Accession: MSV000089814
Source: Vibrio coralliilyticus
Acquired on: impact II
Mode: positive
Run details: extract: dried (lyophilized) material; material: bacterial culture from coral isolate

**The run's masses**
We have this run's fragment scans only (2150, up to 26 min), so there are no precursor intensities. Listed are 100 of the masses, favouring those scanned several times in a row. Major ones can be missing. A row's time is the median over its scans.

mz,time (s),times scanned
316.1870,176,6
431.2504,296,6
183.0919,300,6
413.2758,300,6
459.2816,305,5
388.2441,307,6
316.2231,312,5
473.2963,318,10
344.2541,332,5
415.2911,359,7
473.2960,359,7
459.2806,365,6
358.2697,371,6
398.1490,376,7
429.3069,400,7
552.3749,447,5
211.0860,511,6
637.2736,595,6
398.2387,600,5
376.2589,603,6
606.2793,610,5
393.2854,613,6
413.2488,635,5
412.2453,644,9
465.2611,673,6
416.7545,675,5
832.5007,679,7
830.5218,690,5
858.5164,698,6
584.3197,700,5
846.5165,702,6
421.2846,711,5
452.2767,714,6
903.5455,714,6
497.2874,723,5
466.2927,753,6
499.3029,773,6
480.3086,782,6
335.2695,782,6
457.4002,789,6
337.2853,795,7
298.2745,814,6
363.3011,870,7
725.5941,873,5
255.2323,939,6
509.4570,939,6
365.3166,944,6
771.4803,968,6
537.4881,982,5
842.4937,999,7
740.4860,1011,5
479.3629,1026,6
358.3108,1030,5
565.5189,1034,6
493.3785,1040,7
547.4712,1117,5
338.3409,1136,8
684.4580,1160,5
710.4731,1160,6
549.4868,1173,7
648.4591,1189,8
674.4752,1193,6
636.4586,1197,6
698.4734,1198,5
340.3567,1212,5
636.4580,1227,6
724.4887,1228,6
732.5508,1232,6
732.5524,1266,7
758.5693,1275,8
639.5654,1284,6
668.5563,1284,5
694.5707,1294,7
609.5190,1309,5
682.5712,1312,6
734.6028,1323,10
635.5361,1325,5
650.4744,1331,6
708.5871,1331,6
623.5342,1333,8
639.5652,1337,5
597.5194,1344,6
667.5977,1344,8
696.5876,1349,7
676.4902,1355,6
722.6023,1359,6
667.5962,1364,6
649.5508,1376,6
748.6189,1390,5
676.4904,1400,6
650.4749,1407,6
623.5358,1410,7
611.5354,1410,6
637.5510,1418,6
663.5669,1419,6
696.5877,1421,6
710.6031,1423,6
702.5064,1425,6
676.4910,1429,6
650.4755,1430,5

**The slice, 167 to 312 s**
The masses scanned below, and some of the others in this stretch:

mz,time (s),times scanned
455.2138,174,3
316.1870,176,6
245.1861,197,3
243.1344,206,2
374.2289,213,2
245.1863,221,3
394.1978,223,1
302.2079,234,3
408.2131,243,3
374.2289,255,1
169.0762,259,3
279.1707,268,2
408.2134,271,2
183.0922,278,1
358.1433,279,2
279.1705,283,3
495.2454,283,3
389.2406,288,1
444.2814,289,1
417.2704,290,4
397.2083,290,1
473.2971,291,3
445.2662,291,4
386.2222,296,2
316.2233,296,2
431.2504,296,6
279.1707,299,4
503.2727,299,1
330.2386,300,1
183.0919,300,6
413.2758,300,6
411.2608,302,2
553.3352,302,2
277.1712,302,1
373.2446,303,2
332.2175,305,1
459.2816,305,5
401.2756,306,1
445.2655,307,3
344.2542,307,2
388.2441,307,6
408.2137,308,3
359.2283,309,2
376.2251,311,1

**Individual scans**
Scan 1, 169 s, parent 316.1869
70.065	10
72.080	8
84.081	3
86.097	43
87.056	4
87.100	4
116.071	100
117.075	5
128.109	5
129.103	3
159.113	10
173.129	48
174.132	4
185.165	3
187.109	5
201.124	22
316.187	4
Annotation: Likely formula C14H25N3O5 ([M+H]+, ion C14H26N3O5+). A better scan would help confirm this.
Peak assignments:
- 70.065 C4H8N+
- 72.080 C4H10N+
- 86.097 C5H12N+
- 116.071 C5H10NO2+
- 159.113 C7H15N2O2+ (C7H11NO3 lost)
- 173.129 C8H17N2O2+ (C6H9NO3 lost)
- 187.109 C8H15N2O3+ (C6H11NO2 lost)
- 201.124 C9H17N2O3+ (C5H9NO2 lost)
- 316.187 C14H26N3O5+ precursor
Structure candidates for C14H25N3O5 [M+H]+, most likely first:
- Ser-Ile-Pro, CCC(C)C(NC(=O)C(N)CO)C(=O)N1CCCC1C(=O)O 19%
- Ser-Leu-Pro, CC(C)CC(NC(=O)C(N)CO)C(=O)N1CCCC1C(=O)O 15%
- other 66%

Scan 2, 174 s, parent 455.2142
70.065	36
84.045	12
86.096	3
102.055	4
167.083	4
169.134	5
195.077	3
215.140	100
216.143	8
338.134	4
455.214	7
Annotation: Likely formula C20H30N4O8 ([M+H]+, ion C20H31N4O8+).
Peak assignments:
- 70.065 C4H8N+
- 84.045 C4H6NO+
- 102.055 C4H8NO2+
- 169.134 C9H17N2O+
- 215.140 C10H19N2O3+
- 455.214 C20H31N4O8+ precursor
Structure candidates for C20H30N4O8 [M+H]+, most likely first:
- CC(C)C(NC(=O)C1CCCN1C(=O)C(CCC(=O)O)NC(=O)C1CCC(=O)N1)C(=O)O (in silico) 20%
- other 80%

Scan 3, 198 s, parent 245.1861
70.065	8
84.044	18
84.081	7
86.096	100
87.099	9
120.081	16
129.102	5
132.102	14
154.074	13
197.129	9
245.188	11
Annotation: [M+H]+ of C12H24N2O3; probably H-Ile-Leu-OH, CCC(C)C(N)C(=O)NC(CC(C)C)C(=O)O or a near isomer. Class: Carboxylic acids and derivatives.
Peak assignments:
- 70.065 C4H8N+ (C8H17NO3 lost)
- 84.044 C4H6NO+ (C8H19NO2 lost)
- 84.081 C5H10N+ (C7H15NO3 lost)
- 86.096 C5H12N+ (C7H13NO3 lost)
- 120.081 C8H10N+
- 129.102 C6H13N2O+ (C6H12O2 lost)
- 132.102 C6H14NO2+ (C6H11NO lost)
- 197.129 C10H17N2O2+
- 245.188 C12H25N2O3+ precursor

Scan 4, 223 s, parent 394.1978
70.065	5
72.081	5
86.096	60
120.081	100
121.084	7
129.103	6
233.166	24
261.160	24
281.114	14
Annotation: Tentatively Ile-Phe-Asp, CCC(C)C(N)C(=O)NC(Cc1ccccc1)C(=O)NC(CC(=O)O)C(=O)O or a related isomer (C19H27N3O6, [M+H]+).
Peak assignments:
- 70.065 C4H8N+
- 72.081 C4H10N+
- 86.096 C5H12N+
- 120.081 C8H10N+
- 129.103 C6H13N2O+
- 233.166 C14H21N2O+ (C5H7NO5 lost)
- 261.160 C15H21N2O2+ (C4H7NO4 lost)
- 281.114 C13H17N2O5+ (C6H11NO lost)

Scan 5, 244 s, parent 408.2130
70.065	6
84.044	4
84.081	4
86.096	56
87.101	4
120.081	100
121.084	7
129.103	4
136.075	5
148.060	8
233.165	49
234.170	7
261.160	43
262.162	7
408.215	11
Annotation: Likely formula C20H29N3O6 ([M+H]+, ion C20H30N3O6+).
Peak assignments:
- 70.065 C4H8N+
- 84.081 C5H10N+
- 86.096 C5H12N+
- 120.081 C8H10N+
- 129.103 C6H13N2O+
- 136.075 C8H10NO+
- 148.060 C5H10NO4+
- 233.165 C14H21N2O+ (C6H9NO5 lost)
- 261.160 C15H21N2O2+ (C5H9NO4 lost)
- 408.215 C20H30N3O6+ precursor
Structure candidates for C20H29N3O6 [M+H]+, most likely first:
- Leu-Phe-Glu, CC(C)CC(N)C(=O)NC(Cc1ccccc1)C(=O)NC(CCC(=O)O)C(=O)O 28%
- Ile-Phe-Glu, CCC(C)C(N)C(=O)NC(Cc1ccccc1)C(=O)NC(CCC(=O)O)C(=O)O 17%
- other 55%

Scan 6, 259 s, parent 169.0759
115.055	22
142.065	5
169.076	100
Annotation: Tentatively Norharman, c1ccc2c(c1)[nH]c1cnccc12 (C11H8N2, [M+H]+). Class: Indoles and derivatives.
Peak assignments:
- 115.055 C9H7+ (C2H2N2 lost)
- 142.065 C10H8N+ (HCN lost)
- 169.076 C11H9N2+ precursor
Structure candidates for C11H8N2 [M+H]+, most likely first:
- Norharman, c1ccc2c(c1)[nH]c1cnccc12 54%
- 5-Carboline, c1ccc2c(c1)[nH]c1ccncc12 4%
- other 42%

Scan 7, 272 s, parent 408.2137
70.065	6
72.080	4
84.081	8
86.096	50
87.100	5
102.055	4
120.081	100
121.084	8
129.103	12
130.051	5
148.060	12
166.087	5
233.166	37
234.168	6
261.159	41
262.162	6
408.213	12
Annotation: Likely formula C20H29N3O6 ([M+H]+, ion C20H30N3O6+). Class: Polypeptides.
Peak assignments:
- 70.065 C4H8N+
- 72.080 C4H10N+
- 84.081 C5H10N+
- 86.096 C5H12N+
- 102.055 C4H8NO2+
- 120.081 C8H10N+
- 129.103 C6H13N2O+
- 130.051 C5H8NO3+
- 148.060 C5H10NO4+
- 166.087 C9H12NO2+
- 233.166 C14H21N2O+ (C6H9NO5 lost)
- 261.159 C15H21N2O2+ (C5H9NO4 lost)
- 408.213 C20H30N3O6+ precursor
Structure candidates for C20H29N3O6 [M+H]+, most likely first:
- Leu-Phe-Glu, CC(C)CC(N)C(=O)NC(Cc1ccccc1)C(=O)NC(CCC(=O)O)C(=O)O 28%
- Ile-Phe-Glu, CCC(C)C(N)C(=O)NC(Cc1ccccc1)C(=O)NC(CCC(=O)O)C(=O)O 17%
- other 55%

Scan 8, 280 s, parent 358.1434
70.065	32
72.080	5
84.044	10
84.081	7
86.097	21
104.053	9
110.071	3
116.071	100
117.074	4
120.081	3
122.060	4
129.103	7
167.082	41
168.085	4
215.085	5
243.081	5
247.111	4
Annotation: Likely formula C15H23N3O5S ([M+H]+, ion C15H24N3O5S+).
Peak assignments:
- 70.065 C4H8N+
- 72.080 C4H10N+
- 84.044 C4H6NO+
- 84.081 C5H10N+
- 86.097 C5H12N+
- 104.053 C4H10NS+
- 116.071 C5H10NO2+
- 129.103 C6H13N2O+
- 167.082 C8H11N2O2+ (C7H13NO3S lost)
- 215.085 C9H15N2O2S+ (C6H9NO3 lost)
- 243.081 C10H15N2O3S+ (C5H9NO2 lost)
Structure candidates, most likely first:
- CSCCC(NC(=O)C1CCC(=O)N1)C(=O)N1CCCC1C(=O)O as [M+H]+ (in silico) 20%
- Glu-Met-Pro, CSCCC(NC(=O)C(N)CCC(=O)O)C(=O)N1CCCC1C(=O)O as [M+H-H2O]+ 5%
- other 75%

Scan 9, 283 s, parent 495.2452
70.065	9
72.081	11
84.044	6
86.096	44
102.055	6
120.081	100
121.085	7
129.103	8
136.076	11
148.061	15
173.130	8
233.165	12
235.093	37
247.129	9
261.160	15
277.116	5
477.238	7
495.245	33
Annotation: By mass alone: 120.081 C8H10N+, 102.055 C4H8NO2+, 86.096 C5H12N+, 84.044 C4H6NO+, 72.081 C4H10N+, 70.065 C4H8N+. Candidate ion formulas, none certain: C28H35N2O6+ 0.09. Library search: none.

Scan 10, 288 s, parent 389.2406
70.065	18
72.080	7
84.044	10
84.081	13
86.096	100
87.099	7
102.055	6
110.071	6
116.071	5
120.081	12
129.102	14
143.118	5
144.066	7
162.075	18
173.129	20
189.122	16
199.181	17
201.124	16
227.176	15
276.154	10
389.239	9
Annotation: Likely formula C17H32N4O6 ([M+H]+, ion C17H33N4O6+). Class: Polypeptides.
Peak assignments:
- 70.065 C4H8N+
- 72.080 C4H10N+
- 84.044 C4H6NO+
- 84.081 C5H10N+
- 86.096 C5H12N+
- 102.055 C4H8NO2+
- 110.071 C5H8N3+
- 116.071 C5H10NO2+
- 120.081 C8H10N+
- 129.102 C6H13N2O+
- 143.118 C7H15N2O+
- 144.066 C6H10NO3+
- 162.075 C6H12NO4+
- 173.129 C8H17N2O2+
- 189.122 C8H17N2O3+
- 199.181 C11H23N2O+ (C6H10N2O5 lost)
- 201.124 C9H17N2O3+ (C8H16N2O3 lost)
- 227.176 C12H23N2O2+ (C5H10N2O4 lost)
- 276.154 C11H22N3O5+ (C6H11NO lost)
- 389.239 C17H33N4O6+ precursor

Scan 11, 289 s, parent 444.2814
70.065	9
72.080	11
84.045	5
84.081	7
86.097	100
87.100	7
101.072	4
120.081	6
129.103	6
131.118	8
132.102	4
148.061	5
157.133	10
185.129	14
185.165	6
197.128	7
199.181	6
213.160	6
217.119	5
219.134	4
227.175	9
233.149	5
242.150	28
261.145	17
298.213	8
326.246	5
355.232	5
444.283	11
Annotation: Best ion formula, uncertain: C20H38N5O6+.
Peak assignments:
- 70.065 C4H8N+
- 72.080 C4H10N+
- 84.045 C4H6NO+
- 84.081 C5H10N+
- 86.097 C5H12N+
- 101.072 C4H9N2O+
- 120.081 C8H10N+
- 129.103 C6H13N2O+
- 131.118 C6H15N2O+
- 157.133 C8H17N2O+
- 185.129 C9H17N2O2+
- 185.165 C10H21N2O+
- 197.128 C10H17N2O2+
- 199.181 C11H23N2O+
- 213.160 C11H21N2O2+
- 217.119 C9H17N2O4+
- 227.175 C12H23N2O2+
- 233.149 C10H21N2O4+
- 242.150 C11H20N3O3+
- 261.145 C11H21N2O5+ (C9H17N3O lost)
- 298.213 C15H28N3O3+ (C5H10N2O3 lost)
- 326.246 C17H32N3O3+ (C3H6N2O3 lost)
- 355.232 C17H31N4O4+ (C3H7NO2 lost)
- 444.283 C20H38N5O6+ precursor

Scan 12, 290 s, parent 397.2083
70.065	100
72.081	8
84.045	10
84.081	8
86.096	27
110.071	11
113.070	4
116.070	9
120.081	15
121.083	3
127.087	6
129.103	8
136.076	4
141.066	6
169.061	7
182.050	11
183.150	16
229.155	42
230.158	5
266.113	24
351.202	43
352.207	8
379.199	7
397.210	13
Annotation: Likely formula C18H28N4O6 ([M+H]+, ion C18H29N4O6+).
Peak assignments:
- 70.065 C4H8N+
- 72.081 C4H10N+
- 84.045 C4H6NO+
- 84.081 C5H10N+
- 86.096 C5H12N+
- 110.071 C5H8N3+
- 113.070 C5H9N2O+
- 116.070 C5H10NO2+
- 120.081 C8H10N+
- 127.087 C6H11N2O+
- 129.103 C6H13N2O+
- 136.076 C8H10NO+
- 141.066 C6H9N2O2+
- 169.061 C7H9N2O3+
- 183.150 C10H19N2O+
- 229.155 C11H21N2O3+ (C7H8N2O3 lost)
- 266.113 C12H16N3O4+ (C6H13NO2 lost)
- 351.202 C17H27N4O4+ (CH2O2 lost)
- 379.199 C18H27N4O5+ (H2O lost)
- 397.210 C18H29N4O6+ precursor
Structure candidates for C18H28N4O6 [M+H]+, most likely first:
- CCC(C)C(NC(=O)C1CCCN1C(=O)CNC(=O)C1CCC(=O)N1)C(=O)O (in silico) 15%
- CC(C)CC(NC(=O)C1CCCN1C(=O)CNC(=O)C1CCC(=O)N1)C(=O)O (in silico) 3%
- other 82%

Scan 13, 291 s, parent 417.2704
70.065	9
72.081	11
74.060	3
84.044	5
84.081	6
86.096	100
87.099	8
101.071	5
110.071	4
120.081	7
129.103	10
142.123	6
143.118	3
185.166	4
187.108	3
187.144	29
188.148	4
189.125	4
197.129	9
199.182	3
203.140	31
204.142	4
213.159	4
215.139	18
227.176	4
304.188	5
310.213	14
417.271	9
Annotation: Likely formula C19H36N4O6 ([M+H]+, ion C19H37N4O6+). Class: Polypeptides.
Peak assignments:
- 70.065 C4H8N+
- 72.081 C4H10N+
- 84.044 C4H6NO+
- 84.081 C5H10N+
- 86.096 C5H12N+
- 101.071 C4H9N2O+
- 120.081 C8H10N+
- 129.103 C6H13N2O+
- 142.123 C8H16NO+
- 185.166 C10H21N2O+
- 187.144 C9H19N2O2+
- 189.125 C8H17N2O3+
- 197.129 C10H17N2O2+
- 203.140 C9H19N2O3+
- 213.159 C11H21N2O2+
- 215.139 C10H19N2O3+
- 227.176 C12H23N2O2+ (C7H14N2O4 lost)
- 304.188 C13H26N3O5+ (C6H11NO lost)
- 310.213 C16H28N3O3+ (C3H9NO3 lost)
- 417.271 C19H37N4O6+ precursor

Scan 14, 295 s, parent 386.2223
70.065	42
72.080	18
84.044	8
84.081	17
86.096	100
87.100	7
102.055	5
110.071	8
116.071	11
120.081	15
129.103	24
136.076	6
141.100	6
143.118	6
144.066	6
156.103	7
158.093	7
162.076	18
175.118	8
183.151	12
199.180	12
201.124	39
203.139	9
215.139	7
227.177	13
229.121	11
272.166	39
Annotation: By mass alone: 156.103 C8H14NO2+, 136.076 C8H10NO+, 120.081 C8H10N+, 116.071 C5H10NO2+, 86.096 C5H12N+, 84.081 C5H10N+, 84.044 C4H6NO+, 72.080 C4H10N+, 70.065 C4H8N+. No formula scored well. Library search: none.

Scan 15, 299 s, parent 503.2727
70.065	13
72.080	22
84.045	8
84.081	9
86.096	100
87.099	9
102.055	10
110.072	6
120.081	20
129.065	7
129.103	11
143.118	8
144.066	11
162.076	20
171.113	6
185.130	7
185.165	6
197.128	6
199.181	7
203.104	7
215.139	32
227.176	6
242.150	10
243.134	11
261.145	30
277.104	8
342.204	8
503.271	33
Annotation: Likely formula C22H38N4O9 ([M+H]+, ion C22H39N4O9+). Class: Polypeptides.
Peak assignments:
- 70.065 C4H8N+
- 72.080 C4H10N+
- 84.045 C4H6NO+
- 84.081 C5H10N+
- 86.096 C5H12N+
- 102.055 C4H8NO2+
- 110.072 C5H8N3+
- 120.081 C8H10N+
- 129.065 C5H9N2O2+
- 129.103 C6H13N2O+
- 143.118 C7H15N2O+
- 144.066 C6H10NO3+
- 162.076 C6H12NO4+
- 171.113 C8H15N2O2+
- 185.165 C10H21N2O+
- 197.128 C10H17N2O2+
- 199.181 C11H23N2O+
- 203.104 C8H15N2O4+
- 215.139 C10H19N2O3+
- 227.176 C12H23N2O2+
- 242.150 C11H20N3O3+
- 243.134 C11H19N2O4+
- 261.145 C11H21N2O5+
- 277.104 C10H17N2O7+
- 503.271 C22H39N4O9+ precursor

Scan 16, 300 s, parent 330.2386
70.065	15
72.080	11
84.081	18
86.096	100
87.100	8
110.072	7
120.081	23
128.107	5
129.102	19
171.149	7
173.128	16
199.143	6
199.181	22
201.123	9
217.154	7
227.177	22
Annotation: Likely formula C16H31N3O4 ([M+H]+, ion C16H32N3O4+).
Peak assignments:
- 70.065 C4H8N+
- 72.080 C4H10N+
- 84.081 C5H10N+
- 86.096 C5H12N+
- 110.072 C5H8N3+
- 120.081 C8H10N+
- 128.107 C7H14NO+
- 129.102 C6H13N2O+
- 171.149 C9H19N2O+ (C7H13NO3 lost)
- 173.128 C8H17N2O2+ (C8H15NO2 lost)
- 199.143 C10H19N2O2+ (C6H13NO2 lost)
- 199.181 C11H23N2O+ (C5H9NO3 lost)
- 201.123 C9H17N2O3+ (C7H15NO lost)
- 217.154 C10H21N2O3+ (C6H11NO lost)
- 227.177 C12H23N2O2+ (C4H9NO2 lost)

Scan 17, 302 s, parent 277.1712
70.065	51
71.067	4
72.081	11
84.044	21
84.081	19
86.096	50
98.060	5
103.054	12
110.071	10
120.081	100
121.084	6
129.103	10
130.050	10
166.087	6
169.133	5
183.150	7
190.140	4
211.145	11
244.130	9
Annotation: By mass alone: 129.103 C6H13N2O+, 120.081 C8H10N+, 103.054 C8H7+, 86.096 C5H12N+, 84.081 C5H10N+, 84.044 C4H6NO+, 72.081 C4H10N+, 70.065 C4H8N+. Candidate ion formulas, none certain: C19H21N2+ 0.26. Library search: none.

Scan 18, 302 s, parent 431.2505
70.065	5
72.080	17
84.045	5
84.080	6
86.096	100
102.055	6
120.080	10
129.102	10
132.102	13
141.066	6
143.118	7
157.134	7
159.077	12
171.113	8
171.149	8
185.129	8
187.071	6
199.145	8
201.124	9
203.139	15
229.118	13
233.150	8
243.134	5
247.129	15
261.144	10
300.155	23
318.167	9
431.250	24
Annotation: Likely formula C19H34N4O7 ([M+H]+, ion C19H35N4O7+).
Peak assignments:
- 70.065 C4H8N+
- 72.080 C4H10N+
- 84.045 C4H6NO+
- 84.080 C5H10N+
- 86.096 C5H12N+
- 102.055 C4H8NO2+
- 120.080 C8H10N+
- 129.102 C6H13N2O+
- 132.102 C6H14NO2+
- 141.066 C6H9N2O2+
- 143.118 C7H15N2O+
- 157.134 C8H17N2O+
- 159.077 C6H11N2O3+
- 171.113 C8H15N2O2+
- 171.149 C9H19N2O+
- 185.129 C9H17N2O2+
- 187.071 C7H11N2O4+
- 199.145 C10H19N2O2+
- 201.124 C9H17N2O3+
- 203.139 C9H19N2O3+
- 229.118 C10H17N2O4+
- 233.150 C10H21N2O4+ (C9H14N2O3 lost)
- 243.134 C11H19N2O4+ (C8H16N2O3 lost)
- 247.129 C10H19N2O5+ (C9H16N2O2 lost)
- 261.144 C11H21N2O5+ (C8H14N2O2 lost)
- 300.155 C13H22N3O5+ (C6H13NO2 lost)
- 318.167 C13H24N3O6+ (C6H11NO lost)
- 431.250 C19H35N4O7+ precursor

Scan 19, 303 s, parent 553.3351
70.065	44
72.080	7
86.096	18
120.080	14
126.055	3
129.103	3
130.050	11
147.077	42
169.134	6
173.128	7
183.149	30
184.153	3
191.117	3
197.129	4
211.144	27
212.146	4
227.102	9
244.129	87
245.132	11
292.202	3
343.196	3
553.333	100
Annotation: Tentatively CC(C)CC(N)C(=O)N1CCCC1C(=O)NC(C(=O)N1CCCC1C(=O)NC(CCC(N)=O)C(=O)O)C(C)C or a related isomer (C26H44N6O7, [M+H]+).
Peak assignments:
- 70.065 C4H8N+
- 72.080 C4H10N+
- 86.096 C5H12N+
- 120.080 C8H10N+
- 130.050 C5H8NO3+
- 147.077 C5H11N2O3+
- 169.134 C9H17N2O+
- 173.128 C8H17N2O2+
- 183.149 C10H19N2O+
- 197.129 C10H17N2O2+
- 211.144 C11H19N2O2+
- 244.129 C10H18N3O4+
- 553.333 C26H45N6O7+ precursor

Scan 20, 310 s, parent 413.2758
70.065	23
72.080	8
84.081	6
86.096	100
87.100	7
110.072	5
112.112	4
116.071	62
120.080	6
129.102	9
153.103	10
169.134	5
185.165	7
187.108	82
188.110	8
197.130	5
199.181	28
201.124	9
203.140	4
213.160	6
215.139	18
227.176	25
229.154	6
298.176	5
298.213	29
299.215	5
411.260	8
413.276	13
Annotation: Likely formula C20H36N4O5 ([M+H]+, ion C20H37N4O5+).
Peak assignments:
- 70.065 C4H8N+
- 72.080 C4H10N+
- 84.081 C5H10N+
- 86.096 C5H12N+
- 110.072 C5H8N3+
- 112.112 C7H14N+
- 116.071 C5H10NO2+
- 120.080 C8H10N+
- 129.102 C6H13N2O+
- 153.103 C8H13N2O+
- 169.134 C9H17N2O+
- 185.165 C10H21N2O+
- 187.108 C8H15N2O3+
- 197.130 C10H17N2O2+
- 199.181 C11H23N2O+
- 201.124 C9H17N2O3+
- 203.140 C9H19N2O3+
- 213.160 C11H21N2O2+
- 215.139 C10H19N2O3+ (C10H18N2O2 lost)
- 227.176 C12H23N2O2+ (C8H14N2O3 lost)
- 229.154 C11H21N2O3+ (C9H16N2O2 lost)
- 298.176 C14H24N3O4+ (C6H13NO lost)
- 298.213 C15H28N3O3+ (C5H9NO2 lost)
- 413.276 C20H37N4O5+ precursor
Structure candidates for C20H36N4O5 [M+H]+, most likely first:
- CC(C)CC(N)C(=O)NC(CC(C)C)C(=O)NC(C)C(=O)N1CCCC1C(=O)O 16%
- CCC(C)C(N)C(=O)NC(CC(C)C)C(=O)NC(C)C(=O)N1CCCC1C(=O)O 9%
- CCC(C)C(NC(=O)C(N)CC(C)C)C(=O)NC(C)C(=O)N1CCCC1C(=O)O (in silico) 4%
- other 71%

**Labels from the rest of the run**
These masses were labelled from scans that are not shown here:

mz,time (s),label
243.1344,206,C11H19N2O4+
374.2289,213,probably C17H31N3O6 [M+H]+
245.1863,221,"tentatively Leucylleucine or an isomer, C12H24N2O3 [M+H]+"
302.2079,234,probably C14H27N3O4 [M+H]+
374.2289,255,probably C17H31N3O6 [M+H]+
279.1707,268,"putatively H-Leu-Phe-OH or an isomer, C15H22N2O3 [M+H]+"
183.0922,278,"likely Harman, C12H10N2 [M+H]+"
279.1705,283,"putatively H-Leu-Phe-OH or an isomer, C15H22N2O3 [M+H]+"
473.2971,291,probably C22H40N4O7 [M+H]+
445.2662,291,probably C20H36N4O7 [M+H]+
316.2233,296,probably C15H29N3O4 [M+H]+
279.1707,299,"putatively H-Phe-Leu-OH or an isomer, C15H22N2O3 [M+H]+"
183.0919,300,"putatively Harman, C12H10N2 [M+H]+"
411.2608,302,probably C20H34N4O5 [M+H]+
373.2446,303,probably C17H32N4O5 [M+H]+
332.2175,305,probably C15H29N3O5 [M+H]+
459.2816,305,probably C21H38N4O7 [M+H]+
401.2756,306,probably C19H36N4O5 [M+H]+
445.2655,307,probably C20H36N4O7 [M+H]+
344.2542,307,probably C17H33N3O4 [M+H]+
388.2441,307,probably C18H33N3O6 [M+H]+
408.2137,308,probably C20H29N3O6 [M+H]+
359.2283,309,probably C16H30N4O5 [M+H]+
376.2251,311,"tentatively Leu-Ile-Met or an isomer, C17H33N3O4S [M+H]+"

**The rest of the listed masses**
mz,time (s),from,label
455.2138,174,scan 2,probably C20H30N4O8 [M+H]+
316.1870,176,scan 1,probably C14H25N3O5 [M+H]+
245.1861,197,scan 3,"likely H-Ile-Leu-OH or an isomer, C12H24N2O3 [M+H]+"
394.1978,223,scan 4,"tentatively Ile-Phe-Asp or an isomer, C19H27N3O6 [M+H]+"
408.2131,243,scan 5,probably C20H29N3O6 [M+H]+
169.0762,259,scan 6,"tentatively Norharman, C11H8N2 [M+H]+"
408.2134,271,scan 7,probably C20H29N3O6 [M+H]+
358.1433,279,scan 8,probably C15H23N3O5S [M+H]+
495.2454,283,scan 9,no label
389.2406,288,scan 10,probably C17H32N4O6 [M+H]+
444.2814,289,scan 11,tentatively C20H38N5O6+
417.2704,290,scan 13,probably C19H36N4O6 [M+H]+
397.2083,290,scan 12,probably C18H28N4O6 [M+H]+
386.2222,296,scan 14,no label
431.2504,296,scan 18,probably C19H34N4O7 [M+H]+
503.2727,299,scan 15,probably C22H38N4O9 [M+H]+
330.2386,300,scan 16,probably C16H31N3O4 [M+H]+
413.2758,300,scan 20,probably C20H36N4O5 [M+H]+
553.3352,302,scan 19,"tentatively CC(C)CC(N)C(=O)N1CCCC1C(=O)NC(C(=O)N1CCCC1C(=O)NC(CCC(N)=O)C(=O)O)C(C)C or an isomer, C26H44N6O7 [M+H]+"
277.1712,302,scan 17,no label